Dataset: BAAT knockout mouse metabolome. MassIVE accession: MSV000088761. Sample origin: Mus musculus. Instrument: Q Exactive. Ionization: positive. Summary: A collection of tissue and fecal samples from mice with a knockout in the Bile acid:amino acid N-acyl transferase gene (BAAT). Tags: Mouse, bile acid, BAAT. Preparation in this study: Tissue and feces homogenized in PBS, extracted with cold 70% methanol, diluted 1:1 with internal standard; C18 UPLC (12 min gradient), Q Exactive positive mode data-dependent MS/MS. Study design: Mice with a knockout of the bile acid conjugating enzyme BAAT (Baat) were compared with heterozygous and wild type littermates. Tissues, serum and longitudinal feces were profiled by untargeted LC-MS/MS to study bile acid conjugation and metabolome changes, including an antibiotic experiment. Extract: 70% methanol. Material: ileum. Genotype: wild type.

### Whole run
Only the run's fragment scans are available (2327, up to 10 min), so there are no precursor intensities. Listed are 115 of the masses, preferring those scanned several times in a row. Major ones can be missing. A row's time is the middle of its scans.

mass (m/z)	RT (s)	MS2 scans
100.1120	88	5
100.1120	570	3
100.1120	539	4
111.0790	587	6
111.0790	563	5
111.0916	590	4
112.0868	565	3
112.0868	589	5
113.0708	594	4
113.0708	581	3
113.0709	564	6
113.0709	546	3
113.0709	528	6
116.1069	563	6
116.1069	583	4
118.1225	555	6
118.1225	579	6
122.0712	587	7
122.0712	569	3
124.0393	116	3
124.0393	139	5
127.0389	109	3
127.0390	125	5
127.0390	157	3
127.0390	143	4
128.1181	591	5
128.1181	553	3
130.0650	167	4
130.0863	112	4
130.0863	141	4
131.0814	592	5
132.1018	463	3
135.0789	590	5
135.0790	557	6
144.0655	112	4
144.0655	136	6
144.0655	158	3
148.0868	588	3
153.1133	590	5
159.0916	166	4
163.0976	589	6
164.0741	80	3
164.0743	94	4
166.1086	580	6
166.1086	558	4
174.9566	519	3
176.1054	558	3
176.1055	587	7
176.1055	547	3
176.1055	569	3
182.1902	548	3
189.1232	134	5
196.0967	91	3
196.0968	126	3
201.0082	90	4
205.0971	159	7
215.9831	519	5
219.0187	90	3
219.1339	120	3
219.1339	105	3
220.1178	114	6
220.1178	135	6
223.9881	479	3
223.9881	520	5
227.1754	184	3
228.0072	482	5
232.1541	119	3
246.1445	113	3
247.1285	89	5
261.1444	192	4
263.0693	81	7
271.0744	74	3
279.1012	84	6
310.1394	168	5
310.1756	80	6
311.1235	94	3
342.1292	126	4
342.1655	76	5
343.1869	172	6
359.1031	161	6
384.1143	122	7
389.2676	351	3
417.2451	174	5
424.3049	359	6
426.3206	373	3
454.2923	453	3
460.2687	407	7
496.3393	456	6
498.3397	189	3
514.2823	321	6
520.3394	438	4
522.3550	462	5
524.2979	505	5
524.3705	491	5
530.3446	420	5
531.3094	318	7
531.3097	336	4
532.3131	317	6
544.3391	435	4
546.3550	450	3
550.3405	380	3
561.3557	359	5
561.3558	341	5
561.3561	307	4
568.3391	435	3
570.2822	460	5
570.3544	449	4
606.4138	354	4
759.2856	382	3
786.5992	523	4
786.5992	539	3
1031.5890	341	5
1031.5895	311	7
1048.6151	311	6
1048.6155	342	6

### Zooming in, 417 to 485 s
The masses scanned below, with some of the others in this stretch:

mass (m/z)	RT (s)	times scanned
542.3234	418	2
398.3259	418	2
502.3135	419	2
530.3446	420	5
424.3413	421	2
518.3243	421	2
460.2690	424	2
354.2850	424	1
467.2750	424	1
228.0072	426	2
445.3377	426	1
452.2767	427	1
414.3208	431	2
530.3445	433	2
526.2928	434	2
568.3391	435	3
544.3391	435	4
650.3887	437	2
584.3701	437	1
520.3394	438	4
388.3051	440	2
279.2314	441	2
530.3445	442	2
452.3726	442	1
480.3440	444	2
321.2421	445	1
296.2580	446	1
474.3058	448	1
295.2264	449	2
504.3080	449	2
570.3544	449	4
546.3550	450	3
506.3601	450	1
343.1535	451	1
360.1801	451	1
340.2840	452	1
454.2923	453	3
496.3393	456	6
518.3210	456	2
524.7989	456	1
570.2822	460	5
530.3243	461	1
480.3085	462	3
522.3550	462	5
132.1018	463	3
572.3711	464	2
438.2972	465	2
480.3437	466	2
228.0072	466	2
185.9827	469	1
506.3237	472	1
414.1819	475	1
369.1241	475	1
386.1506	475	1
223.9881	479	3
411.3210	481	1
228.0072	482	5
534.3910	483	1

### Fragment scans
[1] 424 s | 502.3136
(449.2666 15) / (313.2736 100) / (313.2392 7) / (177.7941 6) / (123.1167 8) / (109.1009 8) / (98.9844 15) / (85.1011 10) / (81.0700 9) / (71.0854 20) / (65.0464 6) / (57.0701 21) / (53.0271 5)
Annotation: Likely the lipid LPG 16:0 (C22H45O9P, [M+NH4]+).
Peaks:
m/z 449.2666 C22H42O7P+
m/z 313.2736 C19H37O3+
m/z 123.1167 C9H15+
m/z 109.1009 C8H13+
m/z 98.9844 H4O4P+
m/z 85.1011 C6H13+
m/z 81.0700 C6H9+
m/z 71.0854 C5H11+
m/z 57.0701 C4H9+

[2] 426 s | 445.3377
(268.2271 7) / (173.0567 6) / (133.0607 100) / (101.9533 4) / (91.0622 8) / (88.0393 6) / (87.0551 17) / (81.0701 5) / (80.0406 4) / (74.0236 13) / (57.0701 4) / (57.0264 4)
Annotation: Formula candidates: C22H45N4O5+, score 0.43. Fragments with one fitting formula: 88.0393 C3H6NO2+, 87.0551 C3H7N2O+, 81.0701 C6H9+, 74.0236 C2H4NO2+.

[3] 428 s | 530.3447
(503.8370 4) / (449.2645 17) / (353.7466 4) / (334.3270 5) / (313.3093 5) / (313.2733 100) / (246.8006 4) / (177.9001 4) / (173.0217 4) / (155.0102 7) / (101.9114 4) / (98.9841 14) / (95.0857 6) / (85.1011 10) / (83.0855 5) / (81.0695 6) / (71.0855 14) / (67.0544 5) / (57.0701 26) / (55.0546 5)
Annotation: Likely the lipid LPG 18:0 (C24H49O9P, [M+NH4]+).
Peaks:
m/z 449.2645 C22H42O7P+
m/z 313.3093 C20H41O2+
m/z 313.2733 C19H37O3+
m/z 173.0217 C3H10O6P+
m/z 155.0102 C3H8O5P+
m/z 98.9841 H4O4P+
m/z 95.0857 C7H11+
m/z 85.1011 C6H13+
m/z 83.0855 C6H11+
m/z 81.0695 C6H9+
m/z 71.0855 C5H11+
m/z 67.0544 C5H7+
m/z 57.0701 C4H9+
m/z 55.0546 C4H7+

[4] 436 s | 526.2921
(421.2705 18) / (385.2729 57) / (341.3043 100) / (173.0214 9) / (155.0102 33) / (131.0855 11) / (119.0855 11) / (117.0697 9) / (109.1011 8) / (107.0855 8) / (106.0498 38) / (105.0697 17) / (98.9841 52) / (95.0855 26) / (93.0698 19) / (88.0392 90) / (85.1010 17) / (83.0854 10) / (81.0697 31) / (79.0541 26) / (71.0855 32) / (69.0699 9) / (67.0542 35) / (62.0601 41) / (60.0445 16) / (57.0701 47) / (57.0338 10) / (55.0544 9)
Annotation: [M+H]+ of LPE 22:6, C27H44NO7P (rule-based lipid annotation).
Peaks:
m/z 421.2705 C21H42O6P+
m/z 385.2729 C25H37O3+
m/z 341.3043 C21H41O3+
m/z 173.0214 C3H10O6P+
m/z 155.0102 C3H8O5P+
m/z 131.0855 C10H11+
m/z 119.0855 C9H11+
m/z 117.0697 C9H9+
m/z 109.1011 C8H13+
m/z 107.0855 C8H11+
m/z 106.0498 C3H8NO3+
m/z 105.0697 C8H9+
m/z 98.9841 H4O4P+
m/z 95.0855 C7H11+
m/z 93.0698 C7H9+
m/z 88.0392 C3H6NO2+
m/z 85.1010 C6H13+
m/z 83.0854 C6H11+
m/z 81.0697 C6H9+
m/z 79.0541 C6H7+
m/z 71.0855 C5H11+
m/z 69.0699 C5H9+
m/z 67.0542 C5H7+
m/z 62.0601 C2H8NO+
m/z 60.0445 C2H6NO+
m/z 57.0701 C4H9+
m/z 57.0338 C3H5O+
m/z 55.0544 C4H7+

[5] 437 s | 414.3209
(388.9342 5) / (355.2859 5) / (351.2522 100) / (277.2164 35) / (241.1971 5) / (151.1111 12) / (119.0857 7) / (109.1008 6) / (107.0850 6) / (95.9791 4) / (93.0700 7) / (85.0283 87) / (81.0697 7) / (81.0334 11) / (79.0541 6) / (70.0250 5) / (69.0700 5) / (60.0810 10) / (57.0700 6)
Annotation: Level 3: CAR 16:1;O | C23H43NO5 | [M+H]+. The places of the oxygens and of any double bond are not determined.
Peaks:
m/z 351.2522 C21H35O4+
m/z 151.1111 C10H15O+
m/z 119.0857 C9H11+
m/z 109.1008 C8H13+
m/z 107.0850 C8H11+
m/z 93.0700 C7H9+
m/z 85.0283 C4H5O2+
m/z 81.0697 C6H9+
m/z 81.0334 C5H5O+
m/z 79.0541 C6H7+
m/z 69.0700 C5H9+
m/z 60.0810 C3H10N+
m/z 57.0700 C4H9+

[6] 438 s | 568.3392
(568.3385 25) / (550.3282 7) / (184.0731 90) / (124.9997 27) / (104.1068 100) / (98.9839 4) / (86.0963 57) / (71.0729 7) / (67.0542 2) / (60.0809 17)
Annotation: [M+H]+ of LPC 22:6, C30H50NO7P (rule-based lipid annotation). Double-bond position and branching are not determined.
Peaks:
m/z 568.3385 C30H51NO7P+ precursor
m/z 550.3282 C30H49NO6P+
m/z 184.0731 C5H15NO4P+
m/z 124.9997 C2H6O4P+
m/z 104.1068 C5H14NO+
m/z 98.9839 H4O4P+
m/z 86.0963 C5H12N+
m/z 60.0809 C3H10N+

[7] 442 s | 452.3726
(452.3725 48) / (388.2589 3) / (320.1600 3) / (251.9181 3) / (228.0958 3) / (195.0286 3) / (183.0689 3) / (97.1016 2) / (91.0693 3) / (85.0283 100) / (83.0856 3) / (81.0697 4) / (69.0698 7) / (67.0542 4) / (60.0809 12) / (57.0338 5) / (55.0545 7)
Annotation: Composition C27H50NO4+; not identified further. Class: Fatty Acyls.
Peaks:
m/z 452.3725 C27H50NO4+ precursor
m/z 85.0283 C4H5O2+
m/z 69.0698 C5H9+
m/z 60.0809 C3H10N+
m/z 57.0338 C3H5O+
m/z 55.0545 C4H7+

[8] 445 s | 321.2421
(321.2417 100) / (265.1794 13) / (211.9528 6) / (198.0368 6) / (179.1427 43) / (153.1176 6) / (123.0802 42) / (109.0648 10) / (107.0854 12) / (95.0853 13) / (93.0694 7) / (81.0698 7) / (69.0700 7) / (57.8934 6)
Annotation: Composition C20H33O3+; not identified further.
Peaks:
m/z 321.2417 C20H33O3+ precursor
m/z 265.1794 C16H25O3+
m/z 179.1427 C12H19O+
m/z 123.0802 C8H11O+
m/z 109.0648 C7H9O+
m/z 107.0854 C8H11+
m/z 95.0853 C7H11+
m/z 93.0694 C7H9+
m/z 81.0698 C6H9+
m/z 69.0700 C5H9+

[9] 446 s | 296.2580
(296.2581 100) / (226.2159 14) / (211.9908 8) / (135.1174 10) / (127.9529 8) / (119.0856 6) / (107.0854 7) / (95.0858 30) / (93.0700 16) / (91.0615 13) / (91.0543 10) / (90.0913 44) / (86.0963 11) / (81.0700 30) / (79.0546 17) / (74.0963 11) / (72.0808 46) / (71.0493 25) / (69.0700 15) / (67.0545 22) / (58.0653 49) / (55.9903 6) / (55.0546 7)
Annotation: Composition C18H34NO2+; not identified further.
Peaks:
m/z 296.2581 C18H34NO2+ precursor
m/z 226.2159 C14H28NO+
m/z 135.1174 C10H15+
m/z 119.0856 C9H11+
m/z 107.0854 C8H11+
m/z 95.0858 C7H11+
m/z 93.0700 C7H9+
m/z 91.0543 C7H7+
m/z 90.0913 C4H12NO+
m/z 86.0963 C5H12N+
m/z 81.0700 C6H9+
m/z 79.0546 C6H7+
m/z 74.0963 C4H12N+
m/z 72.0808 C4H10N+
m/z 71.0493 C4H7O+
m/z 69.0700 C5H9+
m/z 67.0545 C5H7+
m/z 58.0653 C3H8N+
m/z 55.0546 C4H7+

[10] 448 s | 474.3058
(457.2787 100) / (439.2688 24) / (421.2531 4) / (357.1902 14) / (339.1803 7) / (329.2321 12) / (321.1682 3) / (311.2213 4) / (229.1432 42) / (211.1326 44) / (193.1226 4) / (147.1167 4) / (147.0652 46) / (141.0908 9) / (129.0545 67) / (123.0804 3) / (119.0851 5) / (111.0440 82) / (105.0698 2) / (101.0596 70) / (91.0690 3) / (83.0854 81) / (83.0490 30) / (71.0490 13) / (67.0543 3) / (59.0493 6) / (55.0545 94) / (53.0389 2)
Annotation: Likely formula C24H40O8 ([M+NH4]+, ion C24H44NO8+).
Peaks:
m/z 457.2787 C24H41O8+
m/z 439.2688 C24H39O7+
m/z 357.1902 C18H29O7+
m/z 329.2321 C18H33O5+
m/z 311.2213 C18H31O4+
m/z 229.1432 C12H21O4+
m/z 211.1326 C12H19O3+
m/z 147.1167 C11H15+
m/z 147.0652 C6H11O4+
m/z 141.0908 C8H13O2+
m/z 129.0545 C6H9O3+
m/z 119.0851 C9H11+
m/z 111.0440 C6H7O2+
m/z 101.0596 C5H9O2+
m/z 83.0854 C6H11+
m/z 83.0490 C5H7O+
m/z 71.0490 C4H7O+
m/z 59.0493 C3H7O+
m/z 55.0545 C4H7+
Chance of each structure for C24H40O8 [M+NH4]+:
O=C1CCCCC(=O)OCCCCCCOC(=O)CCCCC(=O)OCCCCCCO1 (in silico) (0.20)
other (0.80)

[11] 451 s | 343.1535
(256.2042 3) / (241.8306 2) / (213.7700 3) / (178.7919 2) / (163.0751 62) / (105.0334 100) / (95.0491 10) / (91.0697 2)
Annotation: Tentatively Di(propylene glycol) dibenzoate, CC(COCC(C)OC(=O)c1ccccc1)OC(=O)c1ccccc1 (C20H22O5, [M+H]+). Class: Benzene and substituted derivatives.
Peaks:
m/z 163.0751 C10H11O2+
m/z 105.0334 C7H5O+
m/z 95.0491 C6H7O+
Chance of each structure for C20H22O5 [M+H]+:
Di(propylene glycol) dibenzoate, CC(COCC(C)OC(=O)c1ccccc1)OC(=O)c1ccccc1 (0.52)
2-(2-benzoyloxypropoxy)propyl benzoate, CC(COC(=O)c1ccccc1)OCC(C)OC(=O)c1ccccc1 (0.22)
3-(3-benzoyloxypropoxy)propyl benzoate, O=C(OCCCOCCCOC(=O)c1ccccc1)c1ccccc1 (0.12)
2-(1-benzoyloxypropan-2-yloxy)propyl benzoate, CC(COC(=O)c1ccccc1)OC(C)COC(=O)c1ccccc1 (0.06)
other (0.08)

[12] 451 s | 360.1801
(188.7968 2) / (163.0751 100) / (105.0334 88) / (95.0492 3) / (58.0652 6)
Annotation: Elutes with scan 11, and the two masses fit one molecule, C20H22O5, as [M+H]+ there and [M+NH4]+ here. So this ion is probably C20H26NO5+.
Peaks:
m/z 163.0751 C10H11O2+
m/z 105.0334 C7H5O+

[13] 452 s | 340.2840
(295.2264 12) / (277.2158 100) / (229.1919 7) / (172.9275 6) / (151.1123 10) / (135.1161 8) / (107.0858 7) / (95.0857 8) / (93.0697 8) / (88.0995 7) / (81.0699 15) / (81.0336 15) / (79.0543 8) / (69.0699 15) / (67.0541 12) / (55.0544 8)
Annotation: Likely formula C20H34O3 ([M+NH4]+, ion C20H38NO3+).
Peaks:
m/z 295.2264 C18H31O3+
m/z 277.2158 C18H29O2+
m/z 151.1123 C10H15O+
m/z 135.1161 C10H15+
m/z 107.0858 C8H11+
m/z 95.0857 C7H11+
m/z 93.0697 C7H9+
m/z 81.0699 C6H9+
m/z 81.0336 C5H5O+
m/z 79.0543 C6H7+
m/z 69.0699 C5H9+
m/z 67.0541 C5H7+
m/z 55.0544 C4H7+

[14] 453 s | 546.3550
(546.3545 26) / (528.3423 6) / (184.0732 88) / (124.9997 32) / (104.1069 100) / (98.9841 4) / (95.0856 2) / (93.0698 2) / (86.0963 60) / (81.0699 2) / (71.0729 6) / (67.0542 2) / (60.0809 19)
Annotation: Level 3: LPC 20:3 | C28H52NO7P | [M+H]+.
Peaks:
m/z 546.3545 C28H53NO7P+ precursor
m/z 528.3423 C28H51NO6P+
m/z 184.0732 C5H15NO4P+
m/z 124.9997 C2H6O4P+
m/z 104.1069 C5H14NO+
m/z 86.0963 C5H12N+
m/z 60.0809 C3H10N+

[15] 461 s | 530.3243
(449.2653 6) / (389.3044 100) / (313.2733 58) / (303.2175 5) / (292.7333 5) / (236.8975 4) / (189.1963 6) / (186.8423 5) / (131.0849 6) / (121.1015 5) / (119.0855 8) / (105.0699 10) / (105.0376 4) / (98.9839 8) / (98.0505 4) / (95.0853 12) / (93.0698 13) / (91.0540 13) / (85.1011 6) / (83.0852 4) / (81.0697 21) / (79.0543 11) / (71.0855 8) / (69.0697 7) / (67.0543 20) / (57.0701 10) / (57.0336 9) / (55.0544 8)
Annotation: LPE 22:4, C27H48NO7P, [M+H]+; lysophosphatidylethanolamine by its class-specific fragments. Double-bond position and branching are not determined.
Peaks:
m/z 449.2653 C22H42O7P+
m/z 389.3044 C25H41O3+
m/z 313.2733 C19H37O3+
m/z 131.0849 C10H11+
m/z 121.1015 C9H13+
m/z 119.0855 C9H11+
m/z 105.0699 C8H9+
m/z 98.9839 H4O4P+
m/z 95.0853 C7H11+
m/z 93.0698 C7H9+
m/z 91.0540 C7H7+
m/z 85.1011 C6H13+
m/z 83.0852 C6H11+
m/z 81.0697 C6H9+
m/z 79.0543 C6H7+
m/z 71.0855 C5H11+
m/z 69.0697 C5H9+
m/z 67.0543 C5H7+
m/z 57.0701 C4H9+
m/z 57.0336 C3H5O+
m/z 55.0544 C4H7+

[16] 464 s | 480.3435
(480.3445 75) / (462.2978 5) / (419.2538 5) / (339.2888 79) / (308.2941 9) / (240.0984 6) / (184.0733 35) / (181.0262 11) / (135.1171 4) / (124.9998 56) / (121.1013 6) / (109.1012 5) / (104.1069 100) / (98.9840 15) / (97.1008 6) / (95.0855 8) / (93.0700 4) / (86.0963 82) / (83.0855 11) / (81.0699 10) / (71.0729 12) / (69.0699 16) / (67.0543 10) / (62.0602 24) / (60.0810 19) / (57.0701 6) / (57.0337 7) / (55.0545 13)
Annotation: Level 3: C24H50NO6P | [M+H]+ | LPC O-16:1 or isomer. Double-bond position and branching are not determined. Class: ether lysophosphatidylcholine.
Peaks:
m/z 480.3445 C24H51NO6P+ precursor
m/z 339.2888 C21H39O3+
m/z 308.2941 C20H38NO+
m/z 240.0984 C8H19NO5P+
m/z 184.0733 C5H15NO4P+
m/z 181.0262 C5H10O5P+
m/z 124.9998 C2H6O4P+
m/z 104.1069 C5H14NO+
m/z 98.9840 H4O4P+
m/z 95.0855 C7H11+
m/z 93.0700 C7H9+
m/z 86.0963 C5H12N+
m/z 83.0855 C6H11+
m/z 81.0699 C6H9+

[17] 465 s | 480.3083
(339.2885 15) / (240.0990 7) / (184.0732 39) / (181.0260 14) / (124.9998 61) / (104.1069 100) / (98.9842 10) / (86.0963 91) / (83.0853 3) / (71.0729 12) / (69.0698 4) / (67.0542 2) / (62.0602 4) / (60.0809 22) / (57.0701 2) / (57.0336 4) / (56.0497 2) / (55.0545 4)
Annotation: Composition C23H47NO7P+; not identified further. Class: Glycerophospholipids.
Peaks:
m/z 339.2885 C21H39O3+
m/z 240.0990 C8H19NO5P+
m/z 184.0732 C5H15NO4P+
m/z 181.0260 C5H10O5P+
m/z 124.9998 C2H6O4P+
m/z 104.1069 C5H14NO+
m/z 98.9842 H4O4P+
m/z 86.0963 C5H12N+
m/z 62.0602 C2H8NO+
m/z 60.0809 C3H10N+

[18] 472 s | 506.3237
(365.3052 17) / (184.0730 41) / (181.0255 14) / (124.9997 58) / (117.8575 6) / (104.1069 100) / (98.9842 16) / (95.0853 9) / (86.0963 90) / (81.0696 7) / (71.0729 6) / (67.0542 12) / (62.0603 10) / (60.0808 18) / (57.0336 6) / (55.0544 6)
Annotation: Composition C25H49NO7P+; not identified further. Class: Glycerophospholipids.
Peaks:
m/z 365.3052 C23H41O3+
m/z 184.0730 C5H15NO4P+
m/z 181.0255 C5H10O5P+
m/z 124.9997 C2H6O4P+
m/z 104.1069 C5H14NO+
m/z 98.9842 H4O4P+
m/z 95.0853 C7H11+
m/z 86.0963 C5H12N+
m/z 81.0696 C6H9+
m/z 67.0542 C5H7+
m/z 62.0603 C2H8NO+
m/z 60.0808 C3H10N+
m/z 57.0336 C3H5O+
m/z 55.0544 C4H7+

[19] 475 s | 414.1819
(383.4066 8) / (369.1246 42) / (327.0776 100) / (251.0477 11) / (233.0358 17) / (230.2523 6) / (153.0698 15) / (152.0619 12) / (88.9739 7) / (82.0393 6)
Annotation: Neutral losses: C2H7N to 369.1246. Fragments with one fitting formula: 82.0393 C3H4N3+.

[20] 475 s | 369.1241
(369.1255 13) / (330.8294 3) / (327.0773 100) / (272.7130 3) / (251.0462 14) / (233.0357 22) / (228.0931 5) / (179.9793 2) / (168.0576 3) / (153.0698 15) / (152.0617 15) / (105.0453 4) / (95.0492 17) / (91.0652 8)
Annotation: Composition C21H22O4P+; not identified further. Class: Organic phosphoric acids and derivatives.
Peaks:
m/z 369.1255 C21H22O4P+ precursor
m/z 327.0773 C18H16O4P+
m/z 251.0462 C12H12O4P+
m/z 233.0357 C12H10O3P+
m/z 153.0698 C12H9+
m/z 152.0617 C12H8+•
m/z 95.0492 C6H7O+

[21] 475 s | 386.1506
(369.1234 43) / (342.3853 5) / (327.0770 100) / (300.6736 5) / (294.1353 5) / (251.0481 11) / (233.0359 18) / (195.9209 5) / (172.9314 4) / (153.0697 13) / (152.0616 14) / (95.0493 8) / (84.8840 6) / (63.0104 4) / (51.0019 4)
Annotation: Likely formula C21H21O4P ([M+NH4]+, ion C21H25NO4P+). Class: Organic phosphoric acids and derivatives.
Peaks:
m/z 369.1234 C21H22O4P+
m/z 327.0770 C18H16O4P+
m/z 233.0359 C12H10O3P+
m/z 153.0697 C12H9+
m/z 95.0493 C6H7O+
Chance of each structure for C21H21O4P [M+NH4]+:
2-Isopropylphenyl diphenyl phosphate, CC(C)c1ccccc1OP(=O)(Oc1ccccc1)Oc1ccccc1 (0.18)
diphenyl (4-propan-2-ylphenyl) phosphate, CC(C)c1ccc(OP(=O)(Oc2ccccc2)Oc2ccccc2)cc1 (0.05)
other (0.77)

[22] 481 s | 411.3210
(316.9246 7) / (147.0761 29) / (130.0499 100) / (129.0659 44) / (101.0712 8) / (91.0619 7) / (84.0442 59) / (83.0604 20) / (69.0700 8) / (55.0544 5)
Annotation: Likely formula C23H42N2O4 ([M+H]+, ion C23H43N2O4+). Class: Carboxylic acids and derivatives.
Peaks:
m/z 147.0761 C5H11N2O3+
m/z 130.0499 C5H8NO3+
m/z 129.0659 C5H9N2O2+
m/z 101.0712 C4H9N2O+
m/z 84.0442 C4H6NO+
m/z 83.0604 C4H7N2+
m/z 69.0700 C5H9+
m/z 55.0544 C4H7+

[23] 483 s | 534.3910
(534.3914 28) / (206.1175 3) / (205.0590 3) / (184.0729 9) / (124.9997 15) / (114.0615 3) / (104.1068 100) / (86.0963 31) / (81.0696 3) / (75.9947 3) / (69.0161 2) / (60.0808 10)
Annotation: Likely the lipid LPC O-20:2 (C28H56NO6P, [M+H]+).
Peaks:
m/z 534.3914 C28H57NO6P+ precursor
m/z 184.0729 C5H15NO4P+
m/z 124.9997 C2H6O4P+
m/z 104.1068 C5H14NO+
m/z 86.0963 C5H12N+
m/z 60.0808 C3H10N+

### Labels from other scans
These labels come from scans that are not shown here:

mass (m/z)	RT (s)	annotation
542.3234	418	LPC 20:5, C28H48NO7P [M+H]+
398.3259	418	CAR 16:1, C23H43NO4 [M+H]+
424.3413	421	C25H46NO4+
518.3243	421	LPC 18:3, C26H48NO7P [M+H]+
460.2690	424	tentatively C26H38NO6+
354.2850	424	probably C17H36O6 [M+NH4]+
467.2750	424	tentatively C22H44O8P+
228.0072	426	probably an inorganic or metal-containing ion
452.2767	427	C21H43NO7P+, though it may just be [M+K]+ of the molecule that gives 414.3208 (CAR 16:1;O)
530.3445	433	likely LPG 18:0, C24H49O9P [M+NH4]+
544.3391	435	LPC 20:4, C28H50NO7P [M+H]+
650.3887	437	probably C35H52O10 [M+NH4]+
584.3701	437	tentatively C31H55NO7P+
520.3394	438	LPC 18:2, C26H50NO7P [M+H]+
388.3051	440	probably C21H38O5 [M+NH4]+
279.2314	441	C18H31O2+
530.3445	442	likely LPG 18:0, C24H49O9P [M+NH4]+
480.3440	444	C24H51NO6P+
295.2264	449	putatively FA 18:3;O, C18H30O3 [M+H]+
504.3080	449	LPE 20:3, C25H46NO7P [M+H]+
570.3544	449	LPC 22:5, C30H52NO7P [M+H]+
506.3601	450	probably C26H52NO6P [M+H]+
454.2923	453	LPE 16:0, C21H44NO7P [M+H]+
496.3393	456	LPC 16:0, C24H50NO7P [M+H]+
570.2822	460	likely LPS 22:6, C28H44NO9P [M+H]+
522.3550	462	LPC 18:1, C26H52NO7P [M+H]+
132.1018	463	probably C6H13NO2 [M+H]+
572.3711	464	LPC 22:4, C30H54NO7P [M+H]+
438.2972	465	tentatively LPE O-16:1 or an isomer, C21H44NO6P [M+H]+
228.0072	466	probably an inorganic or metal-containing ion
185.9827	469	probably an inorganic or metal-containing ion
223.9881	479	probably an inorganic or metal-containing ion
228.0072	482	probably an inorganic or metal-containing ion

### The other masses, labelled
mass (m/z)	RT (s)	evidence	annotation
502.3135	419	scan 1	likely LPG 16:0, C22H45O9P [M+NH4]+
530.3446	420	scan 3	likely LPG 18:0, C24H49O9P [M+NH4]+
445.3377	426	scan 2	unknown
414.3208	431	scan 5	CAR 16:1;O, C23H43NO5 [M+H]+
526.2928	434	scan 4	LPE 22:6, C27H44NO7P [M+H]+
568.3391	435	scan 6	LPC 22:6, C30H50NO7P [M+H]+
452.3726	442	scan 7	C27H50NO4+
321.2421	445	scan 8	C20H33O3+
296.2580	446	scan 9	C18H34NO2+
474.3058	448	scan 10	probably C24H40O8 [M+NH4]+
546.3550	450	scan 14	LPC 20:3, C28H52NO7P [M+H]+
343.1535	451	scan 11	tentatively Di(propylene glycol) dibenzoate, C20H22O5 [M+H]+, usually a lab contaminant
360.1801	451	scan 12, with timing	probably [M+NH4]+ of the molecule that gives 343.1535 (tentatively Di(propylene glycol) dibenzoate), usually a lab contaminant
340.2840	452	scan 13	probably C20H34O3 [M+NH4]+
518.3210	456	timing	probably [M+Na]+ of the molecule that gives 496.3393 (LPC 16:0)
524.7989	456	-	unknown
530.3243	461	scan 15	LPE 22:4, C27H48NO7P [M+H]+
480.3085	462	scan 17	C23H47NO7P+
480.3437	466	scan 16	tentatively LPC O-16:1 or an isomer, C24H50NO6P [M+H]+
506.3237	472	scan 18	C25H49NO7P+
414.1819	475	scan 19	unknown
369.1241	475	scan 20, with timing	probably [M+H]+ of the molecule that gives 386.1506 (C21H21O4P)
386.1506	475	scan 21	probably C21H21O4P [M+NH4]+
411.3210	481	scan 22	probably C23H42N2O4 [M+H]+
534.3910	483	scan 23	likely LPC O-20:2, C28H56NO6P [M+H]+

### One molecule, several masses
- At 451 s, 2 masses probably come from one molecule, tentatively Di(propylene glycol) dibenzoate (C20H22O5), usually a lab contaminant: 343.1535 [M+H]+ and 360.1801 [M+NH4]+.
- At 456 s, 2 masses probably come from one molecule, LPC 16:0 (C24H50NO7P): 496.3393 [M+H]+ and 518.3210 [M+Na]+.
- At 475 s, 2 masses probably come from one molecule, C21H21O4P: 386.1506 [M+NH4]+ and 369.1241 [M+H]+.